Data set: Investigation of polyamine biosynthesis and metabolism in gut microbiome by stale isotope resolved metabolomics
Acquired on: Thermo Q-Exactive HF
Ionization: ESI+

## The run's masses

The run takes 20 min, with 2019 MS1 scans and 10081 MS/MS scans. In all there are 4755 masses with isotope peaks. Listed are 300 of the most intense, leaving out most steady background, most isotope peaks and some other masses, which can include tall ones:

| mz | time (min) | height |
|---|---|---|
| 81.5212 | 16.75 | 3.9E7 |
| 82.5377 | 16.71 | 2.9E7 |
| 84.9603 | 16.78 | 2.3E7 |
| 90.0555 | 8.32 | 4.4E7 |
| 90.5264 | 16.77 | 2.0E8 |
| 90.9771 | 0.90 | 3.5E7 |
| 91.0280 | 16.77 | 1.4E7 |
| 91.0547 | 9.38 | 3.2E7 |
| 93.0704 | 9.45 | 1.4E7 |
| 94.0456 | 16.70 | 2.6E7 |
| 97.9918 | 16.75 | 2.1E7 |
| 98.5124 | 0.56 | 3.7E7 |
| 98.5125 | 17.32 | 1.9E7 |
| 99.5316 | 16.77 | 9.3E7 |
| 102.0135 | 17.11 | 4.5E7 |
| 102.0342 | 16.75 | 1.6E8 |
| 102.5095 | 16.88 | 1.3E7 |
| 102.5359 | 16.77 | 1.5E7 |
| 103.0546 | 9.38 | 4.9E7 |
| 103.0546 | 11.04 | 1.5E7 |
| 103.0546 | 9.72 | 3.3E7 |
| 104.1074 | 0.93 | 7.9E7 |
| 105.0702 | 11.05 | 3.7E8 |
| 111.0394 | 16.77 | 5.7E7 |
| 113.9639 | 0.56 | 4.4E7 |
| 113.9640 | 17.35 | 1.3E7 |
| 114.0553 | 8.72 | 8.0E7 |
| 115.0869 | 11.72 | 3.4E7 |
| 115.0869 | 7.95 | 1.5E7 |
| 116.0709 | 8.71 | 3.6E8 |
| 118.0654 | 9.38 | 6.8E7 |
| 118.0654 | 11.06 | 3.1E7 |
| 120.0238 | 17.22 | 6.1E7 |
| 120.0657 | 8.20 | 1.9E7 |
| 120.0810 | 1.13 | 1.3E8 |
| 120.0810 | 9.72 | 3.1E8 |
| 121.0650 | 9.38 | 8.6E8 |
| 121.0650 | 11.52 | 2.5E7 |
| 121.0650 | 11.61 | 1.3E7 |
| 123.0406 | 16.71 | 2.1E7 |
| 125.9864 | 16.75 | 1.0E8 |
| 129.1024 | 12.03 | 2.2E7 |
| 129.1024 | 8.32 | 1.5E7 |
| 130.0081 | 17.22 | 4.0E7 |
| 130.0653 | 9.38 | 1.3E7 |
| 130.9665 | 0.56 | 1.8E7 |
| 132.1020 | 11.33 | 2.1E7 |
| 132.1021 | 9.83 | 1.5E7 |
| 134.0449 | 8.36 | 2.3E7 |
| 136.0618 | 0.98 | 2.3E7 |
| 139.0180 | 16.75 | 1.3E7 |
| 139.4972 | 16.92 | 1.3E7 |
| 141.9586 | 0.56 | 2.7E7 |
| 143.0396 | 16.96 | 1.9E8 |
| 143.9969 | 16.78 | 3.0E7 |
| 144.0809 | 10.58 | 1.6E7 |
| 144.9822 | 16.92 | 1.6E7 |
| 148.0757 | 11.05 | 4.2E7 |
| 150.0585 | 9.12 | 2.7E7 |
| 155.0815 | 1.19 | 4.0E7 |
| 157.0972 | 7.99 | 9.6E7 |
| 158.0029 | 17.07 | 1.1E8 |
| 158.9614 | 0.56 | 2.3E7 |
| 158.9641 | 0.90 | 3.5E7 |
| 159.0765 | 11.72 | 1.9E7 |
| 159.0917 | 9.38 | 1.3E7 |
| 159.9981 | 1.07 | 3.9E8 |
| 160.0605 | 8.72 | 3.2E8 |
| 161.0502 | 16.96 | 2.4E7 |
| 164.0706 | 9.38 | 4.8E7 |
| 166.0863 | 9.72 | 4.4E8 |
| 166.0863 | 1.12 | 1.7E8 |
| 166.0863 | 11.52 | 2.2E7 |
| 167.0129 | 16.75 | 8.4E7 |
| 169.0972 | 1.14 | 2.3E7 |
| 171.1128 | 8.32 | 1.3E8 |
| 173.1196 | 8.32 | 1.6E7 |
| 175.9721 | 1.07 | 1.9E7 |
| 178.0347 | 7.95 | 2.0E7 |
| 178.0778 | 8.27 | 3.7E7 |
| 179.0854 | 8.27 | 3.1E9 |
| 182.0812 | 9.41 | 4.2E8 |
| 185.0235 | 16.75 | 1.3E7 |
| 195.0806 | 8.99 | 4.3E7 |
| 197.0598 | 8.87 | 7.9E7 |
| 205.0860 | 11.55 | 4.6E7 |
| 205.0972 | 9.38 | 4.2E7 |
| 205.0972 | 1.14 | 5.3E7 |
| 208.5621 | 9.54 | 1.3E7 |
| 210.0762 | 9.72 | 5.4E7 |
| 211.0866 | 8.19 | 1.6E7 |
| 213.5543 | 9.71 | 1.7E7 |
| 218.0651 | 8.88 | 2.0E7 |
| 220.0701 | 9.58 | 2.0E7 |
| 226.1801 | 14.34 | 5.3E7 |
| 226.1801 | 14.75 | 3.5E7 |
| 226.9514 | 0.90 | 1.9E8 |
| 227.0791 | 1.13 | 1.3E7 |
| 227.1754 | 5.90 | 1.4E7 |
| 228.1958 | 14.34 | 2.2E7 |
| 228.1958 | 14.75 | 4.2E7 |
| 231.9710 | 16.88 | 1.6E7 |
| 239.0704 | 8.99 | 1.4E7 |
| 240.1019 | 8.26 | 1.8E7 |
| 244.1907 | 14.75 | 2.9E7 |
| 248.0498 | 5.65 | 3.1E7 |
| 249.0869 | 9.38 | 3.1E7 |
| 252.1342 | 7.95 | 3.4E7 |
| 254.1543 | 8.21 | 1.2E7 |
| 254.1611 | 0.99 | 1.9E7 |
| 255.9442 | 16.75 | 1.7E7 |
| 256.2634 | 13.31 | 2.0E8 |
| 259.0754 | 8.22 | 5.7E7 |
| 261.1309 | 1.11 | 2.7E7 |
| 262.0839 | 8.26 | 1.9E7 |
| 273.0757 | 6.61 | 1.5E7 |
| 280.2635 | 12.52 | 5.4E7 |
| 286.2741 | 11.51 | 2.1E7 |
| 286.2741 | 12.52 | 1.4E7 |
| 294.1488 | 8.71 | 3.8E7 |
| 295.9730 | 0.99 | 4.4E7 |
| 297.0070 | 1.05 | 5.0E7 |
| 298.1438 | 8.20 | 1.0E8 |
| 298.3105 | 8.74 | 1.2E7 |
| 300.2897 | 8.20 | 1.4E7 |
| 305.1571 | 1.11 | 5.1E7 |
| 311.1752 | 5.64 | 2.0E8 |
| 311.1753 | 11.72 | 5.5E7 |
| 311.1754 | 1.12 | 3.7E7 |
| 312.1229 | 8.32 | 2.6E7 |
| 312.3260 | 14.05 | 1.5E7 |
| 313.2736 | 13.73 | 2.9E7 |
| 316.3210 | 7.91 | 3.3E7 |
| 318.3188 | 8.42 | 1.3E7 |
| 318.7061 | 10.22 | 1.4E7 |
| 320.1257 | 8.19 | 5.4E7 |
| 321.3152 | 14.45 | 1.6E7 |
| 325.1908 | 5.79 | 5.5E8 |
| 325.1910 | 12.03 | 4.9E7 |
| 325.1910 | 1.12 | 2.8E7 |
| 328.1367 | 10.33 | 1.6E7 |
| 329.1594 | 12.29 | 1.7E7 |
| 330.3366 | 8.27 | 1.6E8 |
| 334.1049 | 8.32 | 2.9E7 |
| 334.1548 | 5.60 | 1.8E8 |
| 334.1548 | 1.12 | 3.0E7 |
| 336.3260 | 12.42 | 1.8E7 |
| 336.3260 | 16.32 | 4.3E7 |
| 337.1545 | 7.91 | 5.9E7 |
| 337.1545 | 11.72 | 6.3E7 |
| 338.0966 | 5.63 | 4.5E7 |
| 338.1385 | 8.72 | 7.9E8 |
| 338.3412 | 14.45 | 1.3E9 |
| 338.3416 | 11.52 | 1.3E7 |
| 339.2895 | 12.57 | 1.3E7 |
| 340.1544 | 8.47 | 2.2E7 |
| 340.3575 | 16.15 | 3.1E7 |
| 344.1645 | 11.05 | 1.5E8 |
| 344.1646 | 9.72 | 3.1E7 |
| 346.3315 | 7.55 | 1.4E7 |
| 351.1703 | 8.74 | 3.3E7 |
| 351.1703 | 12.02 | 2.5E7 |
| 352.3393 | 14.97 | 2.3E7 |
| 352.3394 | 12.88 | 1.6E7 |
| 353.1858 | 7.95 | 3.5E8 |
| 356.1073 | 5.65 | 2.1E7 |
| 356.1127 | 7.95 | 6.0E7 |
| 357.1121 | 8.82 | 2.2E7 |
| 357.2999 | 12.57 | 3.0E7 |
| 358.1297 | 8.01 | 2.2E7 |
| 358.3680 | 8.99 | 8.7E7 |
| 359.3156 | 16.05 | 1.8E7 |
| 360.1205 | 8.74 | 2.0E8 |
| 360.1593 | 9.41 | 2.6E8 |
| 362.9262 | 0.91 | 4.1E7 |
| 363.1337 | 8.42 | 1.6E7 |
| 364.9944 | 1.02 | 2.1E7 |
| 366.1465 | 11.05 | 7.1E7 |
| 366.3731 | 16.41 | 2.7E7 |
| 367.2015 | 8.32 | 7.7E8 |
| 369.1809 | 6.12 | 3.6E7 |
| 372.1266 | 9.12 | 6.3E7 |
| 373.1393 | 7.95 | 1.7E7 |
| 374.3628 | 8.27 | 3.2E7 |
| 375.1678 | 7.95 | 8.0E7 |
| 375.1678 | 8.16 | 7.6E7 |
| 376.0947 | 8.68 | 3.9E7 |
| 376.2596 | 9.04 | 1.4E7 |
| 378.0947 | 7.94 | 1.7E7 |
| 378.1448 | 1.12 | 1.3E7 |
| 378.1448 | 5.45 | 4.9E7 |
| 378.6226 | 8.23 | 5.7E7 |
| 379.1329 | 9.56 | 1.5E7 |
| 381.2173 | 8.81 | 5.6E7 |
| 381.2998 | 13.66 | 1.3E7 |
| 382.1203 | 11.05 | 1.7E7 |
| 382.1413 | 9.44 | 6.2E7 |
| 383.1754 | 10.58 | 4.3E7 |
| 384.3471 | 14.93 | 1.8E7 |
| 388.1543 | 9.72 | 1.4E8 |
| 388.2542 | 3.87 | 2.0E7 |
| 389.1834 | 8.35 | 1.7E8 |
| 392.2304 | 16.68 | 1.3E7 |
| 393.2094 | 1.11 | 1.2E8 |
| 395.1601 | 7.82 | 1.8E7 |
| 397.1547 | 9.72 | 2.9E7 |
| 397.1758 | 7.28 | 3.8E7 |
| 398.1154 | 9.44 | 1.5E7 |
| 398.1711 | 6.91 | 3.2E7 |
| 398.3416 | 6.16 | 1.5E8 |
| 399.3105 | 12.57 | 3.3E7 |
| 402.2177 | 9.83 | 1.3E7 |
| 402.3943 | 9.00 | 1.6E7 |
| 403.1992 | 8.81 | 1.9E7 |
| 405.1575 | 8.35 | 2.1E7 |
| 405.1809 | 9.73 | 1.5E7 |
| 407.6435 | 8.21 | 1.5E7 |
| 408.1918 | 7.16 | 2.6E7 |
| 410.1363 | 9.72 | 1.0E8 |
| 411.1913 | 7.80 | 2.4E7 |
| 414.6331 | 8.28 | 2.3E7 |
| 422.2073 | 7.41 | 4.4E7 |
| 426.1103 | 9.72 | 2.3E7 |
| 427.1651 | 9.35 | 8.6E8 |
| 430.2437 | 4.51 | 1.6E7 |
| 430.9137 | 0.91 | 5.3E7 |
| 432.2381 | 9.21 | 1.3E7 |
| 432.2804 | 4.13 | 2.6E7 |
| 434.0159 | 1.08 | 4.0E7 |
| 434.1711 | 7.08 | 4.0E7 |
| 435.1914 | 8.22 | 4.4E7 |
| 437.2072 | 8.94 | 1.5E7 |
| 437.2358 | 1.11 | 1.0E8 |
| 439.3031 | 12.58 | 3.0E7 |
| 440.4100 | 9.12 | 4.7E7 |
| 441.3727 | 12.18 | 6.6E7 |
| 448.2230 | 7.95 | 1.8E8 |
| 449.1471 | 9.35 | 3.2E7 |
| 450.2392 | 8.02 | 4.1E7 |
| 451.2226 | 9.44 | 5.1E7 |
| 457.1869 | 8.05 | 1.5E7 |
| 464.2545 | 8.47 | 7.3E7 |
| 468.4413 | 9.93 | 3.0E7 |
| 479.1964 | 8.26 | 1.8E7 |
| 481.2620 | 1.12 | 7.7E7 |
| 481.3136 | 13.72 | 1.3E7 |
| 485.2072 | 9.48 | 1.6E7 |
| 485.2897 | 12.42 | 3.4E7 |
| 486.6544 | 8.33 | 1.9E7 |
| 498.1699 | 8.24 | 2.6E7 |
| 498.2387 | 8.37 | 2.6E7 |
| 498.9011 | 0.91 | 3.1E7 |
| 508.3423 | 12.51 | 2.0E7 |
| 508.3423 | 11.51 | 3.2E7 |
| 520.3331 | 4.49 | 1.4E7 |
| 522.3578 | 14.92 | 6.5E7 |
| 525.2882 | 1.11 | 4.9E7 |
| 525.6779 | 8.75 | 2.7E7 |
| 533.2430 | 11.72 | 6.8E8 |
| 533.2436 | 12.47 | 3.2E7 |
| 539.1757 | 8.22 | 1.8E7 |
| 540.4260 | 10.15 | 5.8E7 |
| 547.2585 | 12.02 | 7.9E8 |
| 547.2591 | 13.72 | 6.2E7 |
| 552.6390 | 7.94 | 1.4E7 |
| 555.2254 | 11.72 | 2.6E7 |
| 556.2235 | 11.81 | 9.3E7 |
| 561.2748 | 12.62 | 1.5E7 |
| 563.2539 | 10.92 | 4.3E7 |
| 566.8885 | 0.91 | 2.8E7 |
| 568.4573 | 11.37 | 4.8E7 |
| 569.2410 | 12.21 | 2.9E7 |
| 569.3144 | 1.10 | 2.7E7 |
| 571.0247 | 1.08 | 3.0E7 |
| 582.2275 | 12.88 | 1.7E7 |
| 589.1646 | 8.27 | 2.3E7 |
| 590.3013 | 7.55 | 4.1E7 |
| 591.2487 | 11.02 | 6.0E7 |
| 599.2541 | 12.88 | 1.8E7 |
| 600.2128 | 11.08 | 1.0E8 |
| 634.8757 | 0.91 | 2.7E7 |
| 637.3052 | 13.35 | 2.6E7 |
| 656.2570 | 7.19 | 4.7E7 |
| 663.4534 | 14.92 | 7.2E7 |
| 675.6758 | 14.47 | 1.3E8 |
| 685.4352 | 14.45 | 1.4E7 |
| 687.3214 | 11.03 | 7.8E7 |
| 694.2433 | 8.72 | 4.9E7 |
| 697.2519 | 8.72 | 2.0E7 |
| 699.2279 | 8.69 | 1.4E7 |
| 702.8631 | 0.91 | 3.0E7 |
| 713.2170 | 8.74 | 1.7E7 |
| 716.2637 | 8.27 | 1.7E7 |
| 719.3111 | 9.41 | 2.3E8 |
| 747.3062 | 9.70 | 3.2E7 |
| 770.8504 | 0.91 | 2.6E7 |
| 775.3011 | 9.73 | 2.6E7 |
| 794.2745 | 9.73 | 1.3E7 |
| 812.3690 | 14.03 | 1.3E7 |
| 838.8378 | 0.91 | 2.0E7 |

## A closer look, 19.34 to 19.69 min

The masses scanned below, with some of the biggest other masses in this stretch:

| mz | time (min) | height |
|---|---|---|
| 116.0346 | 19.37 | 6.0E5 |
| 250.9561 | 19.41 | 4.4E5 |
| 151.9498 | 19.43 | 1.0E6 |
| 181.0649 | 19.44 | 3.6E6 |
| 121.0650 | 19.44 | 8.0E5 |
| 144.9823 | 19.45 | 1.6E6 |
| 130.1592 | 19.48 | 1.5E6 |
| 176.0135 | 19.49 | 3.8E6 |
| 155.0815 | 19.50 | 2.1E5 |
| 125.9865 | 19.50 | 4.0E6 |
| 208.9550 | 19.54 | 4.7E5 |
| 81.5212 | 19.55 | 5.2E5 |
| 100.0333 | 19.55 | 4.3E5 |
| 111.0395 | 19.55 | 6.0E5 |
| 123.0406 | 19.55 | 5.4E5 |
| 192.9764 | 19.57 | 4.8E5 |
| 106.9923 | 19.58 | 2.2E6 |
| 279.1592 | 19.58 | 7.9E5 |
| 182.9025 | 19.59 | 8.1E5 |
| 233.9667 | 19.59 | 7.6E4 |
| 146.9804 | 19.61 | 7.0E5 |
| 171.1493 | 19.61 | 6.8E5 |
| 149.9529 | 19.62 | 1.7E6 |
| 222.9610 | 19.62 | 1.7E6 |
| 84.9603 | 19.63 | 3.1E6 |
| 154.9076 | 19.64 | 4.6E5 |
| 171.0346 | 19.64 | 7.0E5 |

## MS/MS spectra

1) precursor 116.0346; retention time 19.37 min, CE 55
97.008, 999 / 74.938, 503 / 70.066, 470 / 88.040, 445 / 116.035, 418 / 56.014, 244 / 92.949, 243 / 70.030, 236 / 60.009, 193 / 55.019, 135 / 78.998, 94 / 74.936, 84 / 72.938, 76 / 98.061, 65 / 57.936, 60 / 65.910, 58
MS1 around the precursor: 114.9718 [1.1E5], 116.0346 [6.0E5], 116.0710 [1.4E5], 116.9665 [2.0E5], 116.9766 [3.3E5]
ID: Losses from the precursor: CO to 88.040, CH2O2 to 70.030, C2H4O2 to 56.014. Fragments with one fitting formula: 88.040 C3H6NO2+.

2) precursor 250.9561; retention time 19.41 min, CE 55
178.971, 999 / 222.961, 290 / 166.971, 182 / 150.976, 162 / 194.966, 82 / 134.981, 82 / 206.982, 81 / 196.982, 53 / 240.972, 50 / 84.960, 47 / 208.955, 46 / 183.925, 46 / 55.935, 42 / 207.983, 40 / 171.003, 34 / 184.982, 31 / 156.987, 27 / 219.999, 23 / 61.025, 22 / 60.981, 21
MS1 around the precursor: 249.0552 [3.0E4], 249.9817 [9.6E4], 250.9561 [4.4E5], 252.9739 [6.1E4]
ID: Reads as inorganic or metal-containing ion. Estimated probability 0.80.

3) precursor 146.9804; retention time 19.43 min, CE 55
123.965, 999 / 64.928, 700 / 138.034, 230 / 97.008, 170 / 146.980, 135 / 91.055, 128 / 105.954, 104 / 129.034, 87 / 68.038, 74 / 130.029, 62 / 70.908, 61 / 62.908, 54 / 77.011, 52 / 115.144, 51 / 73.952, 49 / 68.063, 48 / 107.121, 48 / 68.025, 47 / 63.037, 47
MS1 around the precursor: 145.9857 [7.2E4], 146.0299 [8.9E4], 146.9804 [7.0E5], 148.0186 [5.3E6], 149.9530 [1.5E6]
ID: Reads as inorganic or metal-containing ion. Estimated probability 0.80.

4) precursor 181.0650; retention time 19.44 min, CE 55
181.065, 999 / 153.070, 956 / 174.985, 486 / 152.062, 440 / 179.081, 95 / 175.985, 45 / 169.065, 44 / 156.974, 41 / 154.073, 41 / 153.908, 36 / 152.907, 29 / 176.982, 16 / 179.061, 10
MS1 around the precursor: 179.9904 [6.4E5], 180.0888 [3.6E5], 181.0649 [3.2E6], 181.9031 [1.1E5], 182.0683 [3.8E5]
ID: C13H9O+; most likely C13H8O as [M+H]+. No structure assigned. Estimated probability 0.83.
Candidates for C13H8O [M+H]+, with the chance of each:
  Fluorenone, O=C1c2ccccc2-c2ccccc21: 0.40
  Phenalen-1-one, O=C1C=Cc2cccc3cccc1c23: 0.06
  not listed: 0.54
Peak formulas, by exact mass:
  152.062: C12H8+•
  153.070: C12H9+ loss of CO
  181.065: C13H9O+ precursor

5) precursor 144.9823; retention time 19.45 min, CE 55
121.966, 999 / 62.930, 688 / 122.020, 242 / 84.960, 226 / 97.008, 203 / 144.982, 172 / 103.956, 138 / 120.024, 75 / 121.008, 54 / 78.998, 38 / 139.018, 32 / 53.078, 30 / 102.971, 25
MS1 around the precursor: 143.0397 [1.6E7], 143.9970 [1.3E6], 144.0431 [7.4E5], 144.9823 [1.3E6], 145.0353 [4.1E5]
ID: Reads as inorganic or metal-containing ion. Estimated probability 0.80.

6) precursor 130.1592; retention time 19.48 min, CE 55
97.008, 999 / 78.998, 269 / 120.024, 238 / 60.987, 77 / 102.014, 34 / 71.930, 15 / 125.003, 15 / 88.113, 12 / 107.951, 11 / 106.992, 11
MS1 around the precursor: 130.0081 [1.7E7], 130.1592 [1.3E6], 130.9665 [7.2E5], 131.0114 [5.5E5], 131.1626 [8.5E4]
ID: Tentative composition C8H20N+. Some main peaks are unassigned, so the spectrum may be mixed. The spectrum may be mixed.

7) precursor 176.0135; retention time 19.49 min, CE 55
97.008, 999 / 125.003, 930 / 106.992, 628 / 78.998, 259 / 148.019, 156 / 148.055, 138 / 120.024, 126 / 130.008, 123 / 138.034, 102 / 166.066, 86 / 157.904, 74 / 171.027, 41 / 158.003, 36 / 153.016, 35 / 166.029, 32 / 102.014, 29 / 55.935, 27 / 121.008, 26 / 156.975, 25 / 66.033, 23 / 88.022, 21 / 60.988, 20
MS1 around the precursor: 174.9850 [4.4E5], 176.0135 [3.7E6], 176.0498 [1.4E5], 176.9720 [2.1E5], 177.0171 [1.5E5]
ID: Losses from the precursor: CO to 148.019, CH2O2 to 130.008.

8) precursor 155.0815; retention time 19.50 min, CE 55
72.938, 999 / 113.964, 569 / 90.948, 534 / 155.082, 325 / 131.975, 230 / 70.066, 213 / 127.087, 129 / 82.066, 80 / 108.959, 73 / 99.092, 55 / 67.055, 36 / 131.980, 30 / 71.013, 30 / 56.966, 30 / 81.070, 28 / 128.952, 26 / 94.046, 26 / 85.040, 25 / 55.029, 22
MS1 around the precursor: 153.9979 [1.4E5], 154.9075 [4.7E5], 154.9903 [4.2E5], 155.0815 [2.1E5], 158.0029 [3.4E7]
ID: Composition C7H11N2O2+; not identified further. The spectrum may be mixed.

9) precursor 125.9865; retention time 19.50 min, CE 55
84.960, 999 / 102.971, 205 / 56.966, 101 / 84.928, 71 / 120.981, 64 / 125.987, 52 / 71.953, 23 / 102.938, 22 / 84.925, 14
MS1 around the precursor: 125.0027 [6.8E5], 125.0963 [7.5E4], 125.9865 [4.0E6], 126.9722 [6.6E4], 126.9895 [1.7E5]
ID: Reads as calcium adduct ion (CaC3H4NO2+). Estimated probability 0.65.

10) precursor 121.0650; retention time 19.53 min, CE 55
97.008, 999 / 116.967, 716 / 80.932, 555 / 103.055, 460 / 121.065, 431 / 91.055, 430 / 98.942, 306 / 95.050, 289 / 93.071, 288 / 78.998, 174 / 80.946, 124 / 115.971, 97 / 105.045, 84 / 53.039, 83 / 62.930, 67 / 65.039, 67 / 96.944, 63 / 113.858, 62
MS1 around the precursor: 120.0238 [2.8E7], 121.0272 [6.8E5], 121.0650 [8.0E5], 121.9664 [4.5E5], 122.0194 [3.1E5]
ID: Composition C8H9O+; not identified further. Some main peaks are unassigned, so the spectrum may be mixed.

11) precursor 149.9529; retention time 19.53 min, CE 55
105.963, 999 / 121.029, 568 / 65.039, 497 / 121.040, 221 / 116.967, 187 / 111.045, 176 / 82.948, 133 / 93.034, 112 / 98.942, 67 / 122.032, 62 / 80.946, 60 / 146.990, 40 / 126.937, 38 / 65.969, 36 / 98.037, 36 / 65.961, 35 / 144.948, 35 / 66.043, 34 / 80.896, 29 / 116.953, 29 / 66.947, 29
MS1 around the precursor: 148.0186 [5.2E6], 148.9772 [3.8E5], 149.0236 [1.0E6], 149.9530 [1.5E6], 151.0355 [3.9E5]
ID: Losses from the precursor: CO2 to 105.963.

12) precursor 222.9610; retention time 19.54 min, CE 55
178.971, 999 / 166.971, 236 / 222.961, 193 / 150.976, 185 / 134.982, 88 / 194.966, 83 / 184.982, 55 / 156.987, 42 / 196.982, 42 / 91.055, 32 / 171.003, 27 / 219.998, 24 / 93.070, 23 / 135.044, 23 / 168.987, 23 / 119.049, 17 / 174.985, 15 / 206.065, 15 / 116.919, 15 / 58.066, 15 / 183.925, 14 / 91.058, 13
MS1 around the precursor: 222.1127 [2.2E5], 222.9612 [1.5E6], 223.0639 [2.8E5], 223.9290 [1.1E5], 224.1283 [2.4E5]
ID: Reads as inorganic or metal-containing ion. Estimated probability 0.80.

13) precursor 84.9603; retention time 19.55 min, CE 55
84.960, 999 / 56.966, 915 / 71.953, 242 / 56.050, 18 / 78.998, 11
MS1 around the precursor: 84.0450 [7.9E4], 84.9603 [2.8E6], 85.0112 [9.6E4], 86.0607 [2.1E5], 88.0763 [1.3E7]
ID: Reads as inorganic or metal-containing ion. Estimated probability 0.80.

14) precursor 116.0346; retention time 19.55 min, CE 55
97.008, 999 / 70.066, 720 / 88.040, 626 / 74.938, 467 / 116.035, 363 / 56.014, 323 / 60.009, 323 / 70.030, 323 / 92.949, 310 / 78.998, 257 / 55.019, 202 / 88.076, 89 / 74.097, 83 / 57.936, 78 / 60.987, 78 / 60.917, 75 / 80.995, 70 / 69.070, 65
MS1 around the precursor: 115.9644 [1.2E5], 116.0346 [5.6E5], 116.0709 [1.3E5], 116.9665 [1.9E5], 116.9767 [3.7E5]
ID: Losses from the precursor: CO to 88.040, CH2O2 to 70.030, C2H4O2 to 56.014. Fragments with one fitting formula: 88.040 C3H6NO2+.

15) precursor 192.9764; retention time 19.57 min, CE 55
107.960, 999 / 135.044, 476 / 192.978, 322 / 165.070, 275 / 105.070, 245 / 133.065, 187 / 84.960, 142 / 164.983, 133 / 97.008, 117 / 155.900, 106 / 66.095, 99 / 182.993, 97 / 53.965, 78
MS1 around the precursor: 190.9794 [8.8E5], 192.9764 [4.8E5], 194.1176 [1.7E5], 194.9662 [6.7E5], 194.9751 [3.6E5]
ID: Losses from the precursor: CO to 164.983.

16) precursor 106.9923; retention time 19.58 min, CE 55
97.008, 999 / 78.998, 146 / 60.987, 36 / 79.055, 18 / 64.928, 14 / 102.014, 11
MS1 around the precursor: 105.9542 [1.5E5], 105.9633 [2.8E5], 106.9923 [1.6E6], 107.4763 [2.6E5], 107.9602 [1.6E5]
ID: Reads as aluminium adduct ion (AlCH4O4+). Estimated probability 0.80.

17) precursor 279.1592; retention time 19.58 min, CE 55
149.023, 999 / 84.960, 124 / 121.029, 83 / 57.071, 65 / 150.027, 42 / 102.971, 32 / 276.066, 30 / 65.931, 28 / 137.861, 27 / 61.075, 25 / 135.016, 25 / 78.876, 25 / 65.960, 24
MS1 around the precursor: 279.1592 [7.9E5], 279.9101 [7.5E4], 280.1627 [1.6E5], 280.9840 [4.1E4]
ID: C16H23O4+; most likely C16H22O4 as [M+H]+. No structure assigned. Estimated probability 0.97. Likely class: Benzene and substituted derivatives.
Peak formulas, by exact mass:
  57.071: C4H9+
  121.029: C7H5O2+
  149.023: C8H5O3+

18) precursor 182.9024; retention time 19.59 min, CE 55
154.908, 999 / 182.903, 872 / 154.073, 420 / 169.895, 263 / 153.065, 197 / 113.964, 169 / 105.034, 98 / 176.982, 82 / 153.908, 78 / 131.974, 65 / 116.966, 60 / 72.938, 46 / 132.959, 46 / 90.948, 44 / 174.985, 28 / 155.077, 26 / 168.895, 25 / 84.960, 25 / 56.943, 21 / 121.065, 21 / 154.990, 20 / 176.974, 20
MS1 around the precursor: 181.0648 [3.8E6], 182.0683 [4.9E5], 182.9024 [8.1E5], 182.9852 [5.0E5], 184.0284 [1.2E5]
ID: Reads as inorganic or metal-containing ion. Estimated probability 0.80.

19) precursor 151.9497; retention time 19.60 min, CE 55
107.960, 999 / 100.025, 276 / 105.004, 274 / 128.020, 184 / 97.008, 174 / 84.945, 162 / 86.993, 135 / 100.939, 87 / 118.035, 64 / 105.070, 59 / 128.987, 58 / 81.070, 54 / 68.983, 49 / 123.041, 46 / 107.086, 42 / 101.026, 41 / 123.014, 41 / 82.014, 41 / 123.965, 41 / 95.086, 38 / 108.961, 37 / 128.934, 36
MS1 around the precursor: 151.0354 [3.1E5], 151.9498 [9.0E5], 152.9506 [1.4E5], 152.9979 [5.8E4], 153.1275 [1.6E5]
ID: Losses from the precursor: CO2 to 107.960.

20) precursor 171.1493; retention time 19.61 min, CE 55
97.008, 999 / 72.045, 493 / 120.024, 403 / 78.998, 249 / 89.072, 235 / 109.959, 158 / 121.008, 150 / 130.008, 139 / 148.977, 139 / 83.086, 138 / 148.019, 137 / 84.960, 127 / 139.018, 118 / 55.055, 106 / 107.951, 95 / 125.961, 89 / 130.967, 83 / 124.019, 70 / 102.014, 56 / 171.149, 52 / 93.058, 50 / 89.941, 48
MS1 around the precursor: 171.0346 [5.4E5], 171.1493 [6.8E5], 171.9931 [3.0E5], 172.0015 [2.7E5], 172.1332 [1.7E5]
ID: C9H19N2O+; most likely C9H18N2O as [M+H]+. No structure assigned. Some main peaks are unassigned, so the spectrum may be mixed.

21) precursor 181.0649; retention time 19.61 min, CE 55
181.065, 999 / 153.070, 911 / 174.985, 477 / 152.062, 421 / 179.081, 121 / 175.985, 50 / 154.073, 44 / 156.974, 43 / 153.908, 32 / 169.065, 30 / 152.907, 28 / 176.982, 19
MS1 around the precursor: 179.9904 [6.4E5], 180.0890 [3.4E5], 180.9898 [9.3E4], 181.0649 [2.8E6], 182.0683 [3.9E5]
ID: C13H9O+; most likely C13H8O as [M+H]+. No structure assigned. Estimated probability 0.83.
Candidates for C13H8O [M+H]+, with the chance of each:
  Fluorenone, O=C1c2ccccc2-c2ccccc21: 0.40
  Phenalen-1-one, O=C1C=Cc2cccc3cccc1c23: 0.06
  not listed: 0.54
Peak formulas, by exact mass:
  152.062: C12H8+•
  153.070: C12H9+ loss of CO
  181.065: C13H9O+ precursor

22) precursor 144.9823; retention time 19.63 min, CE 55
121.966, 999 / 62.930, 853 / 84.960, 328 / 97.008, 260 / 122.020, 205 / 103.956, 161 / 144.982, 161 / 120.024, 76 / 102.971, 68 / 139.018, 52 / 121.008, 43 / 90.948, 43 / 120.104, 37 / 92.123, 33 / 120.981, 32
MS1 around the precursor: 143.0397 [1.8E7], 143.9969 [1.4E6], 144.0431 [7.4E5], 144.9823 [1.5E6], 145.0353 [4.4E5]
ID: Reads as inorganic or metal-containing ion. Estimated probability 0.80.

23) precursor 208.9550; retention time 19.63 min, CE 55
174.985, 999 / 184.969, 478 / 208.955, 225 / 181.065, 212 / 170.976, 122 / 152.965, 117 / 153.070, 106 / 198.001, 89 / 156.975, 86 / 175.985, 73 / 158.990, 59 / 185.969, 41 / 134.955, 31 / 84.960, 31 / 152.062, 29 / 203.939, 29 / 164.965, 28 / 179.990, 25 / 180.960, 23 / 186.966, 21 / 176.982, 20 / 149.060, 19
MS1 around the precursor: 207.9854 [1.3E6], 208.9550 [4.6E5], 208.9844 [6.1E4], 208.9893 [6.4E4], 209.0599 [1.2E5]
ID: Reads as inorganic or metal-containing ion. Estimated probability 0.80.

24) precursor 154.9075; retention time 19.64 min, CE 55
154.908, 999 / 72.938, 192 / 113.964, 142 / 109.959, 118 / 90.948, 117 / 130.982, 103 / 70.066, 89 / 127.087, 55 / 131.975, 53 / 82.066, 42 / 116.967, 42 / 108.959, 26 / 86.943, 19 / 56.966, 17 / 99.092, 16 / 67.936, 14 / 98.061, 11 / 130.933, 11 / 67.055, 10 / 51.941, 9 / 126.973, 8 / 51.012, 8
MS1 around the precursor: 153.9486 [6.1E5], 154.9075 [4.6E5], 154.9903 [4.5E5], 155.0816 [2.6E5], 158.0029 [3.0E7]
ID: Reads as inorganic or metal-containing ion. Estimated probability 0.80. The spectrum may be mixed.

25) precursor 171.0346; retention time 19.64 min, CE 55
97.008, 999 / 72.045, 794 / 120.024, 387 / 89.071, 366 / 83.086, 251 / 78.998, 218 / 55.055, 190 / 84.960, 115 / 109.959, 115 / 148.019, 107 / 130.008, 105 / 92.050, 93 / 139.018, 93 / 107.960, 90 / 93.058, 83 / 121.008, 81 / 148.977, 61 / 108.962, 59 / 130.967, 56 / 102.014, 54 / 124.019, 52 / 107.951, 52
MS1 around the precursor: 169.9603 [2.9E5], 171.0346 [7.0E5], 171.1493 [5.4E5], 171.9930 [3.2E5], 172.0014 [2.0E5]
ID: Fragments with one fitting formula: 92.050 C6H6N+.

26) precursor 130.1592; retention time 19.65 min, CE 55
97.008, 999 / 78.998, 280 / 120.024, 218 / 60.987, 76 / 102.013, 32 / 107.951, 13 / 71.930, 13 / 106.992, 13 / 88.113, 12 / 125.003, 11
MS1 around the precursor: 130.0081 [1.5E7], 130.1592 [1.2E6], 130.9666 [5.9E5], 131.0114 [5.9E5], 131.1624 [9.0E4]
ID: Tentative composition C8H20N+. Some main peaks are unassigned, so the spectrum may be mixed. The spectrum may be mixed.

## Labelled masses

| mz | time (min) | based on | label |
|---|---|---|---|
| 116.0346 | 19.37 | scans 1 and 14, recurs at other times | unknown (perhaps background, or a peak's tail) |
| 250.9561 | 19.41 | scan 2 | probably an inorganic or metal-containing ion |
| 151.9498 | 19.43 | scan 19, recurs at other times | unknown (perhaps background, or a peak's tail) |
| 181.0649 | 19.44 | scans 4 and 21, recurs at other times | probably C13H8O [M+H]+ (perhaps background, or a peak's tail) |
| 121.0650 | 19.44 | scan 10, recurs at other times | probably C8H9O+ (the spectrum may be mixed) (perhaps background, or a peak's tail) |
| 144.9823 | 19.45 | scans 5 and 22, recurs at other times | probably an inorganic or metal-containing ion (perhaps background, or a peak's tail) |
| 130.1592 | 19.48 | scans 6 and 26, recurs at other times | tentatively C8H20N+ (the spectrum may be mixed) (perhaps background, or a peak's tail) |
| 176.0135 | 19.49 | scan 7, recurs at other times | unknown (perhaps background, or a peak's tail) |
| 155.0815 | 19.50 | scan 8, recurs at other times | probably C7H11N2O2+ (the spectrum may be mixed) (perhaps background, or a peak's tail) |
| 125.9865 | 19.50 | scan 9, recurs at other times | probably a calcium adduct ion (perhaps background, or a peak's tail) |
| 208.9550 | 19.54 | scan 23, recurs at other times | probably an inorganic or metal-containing ion (perhaps background, or a peak's tail) |
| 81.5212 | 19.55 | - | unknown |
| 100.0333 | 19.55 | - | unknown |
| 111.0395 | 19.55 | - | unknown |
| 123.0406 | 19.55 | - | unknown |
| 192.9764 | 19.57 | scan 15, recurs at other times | unknown (perhaps background, or a peak's tail) |
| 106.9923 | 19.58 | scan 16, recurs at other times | probably an aluminium adduct ion (perhaps background, or a peak's tail) |
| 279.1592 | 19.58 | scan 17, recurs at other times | probably C16H22O4 [M+H]+ (perhaps background, or a peak's tail) |
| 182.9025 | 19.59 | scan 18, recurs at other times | probably an inorganic or metal-containing ion (perhaps background, or a peak's tail) |
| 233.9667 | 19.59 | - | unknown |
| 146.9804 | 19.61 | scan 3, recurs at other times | probably an inorganic or metal-containing ion (perhaps background, or a peak's tail) |
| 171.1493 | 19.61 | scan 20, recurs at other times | probably C9H18N2O [M+H]+ (the spectrum may be mixed) (perhaps background, or a peak's tail) |
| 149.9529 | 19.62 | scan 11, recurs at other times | unknown (perhaps background, or a peak's tail) |
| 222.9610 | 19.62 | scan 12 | probably an inorganic or metal-containing ion |
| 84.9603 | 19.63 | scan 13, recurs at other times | probably an inorganic or metal-containing ion (perhaps background, or a peak's tail) |
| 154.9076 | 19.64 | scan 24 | probably an inorganic or metal-containing ion |
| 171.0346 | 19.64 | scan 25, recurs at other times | unknown (perhaps background, or a peak's tail) |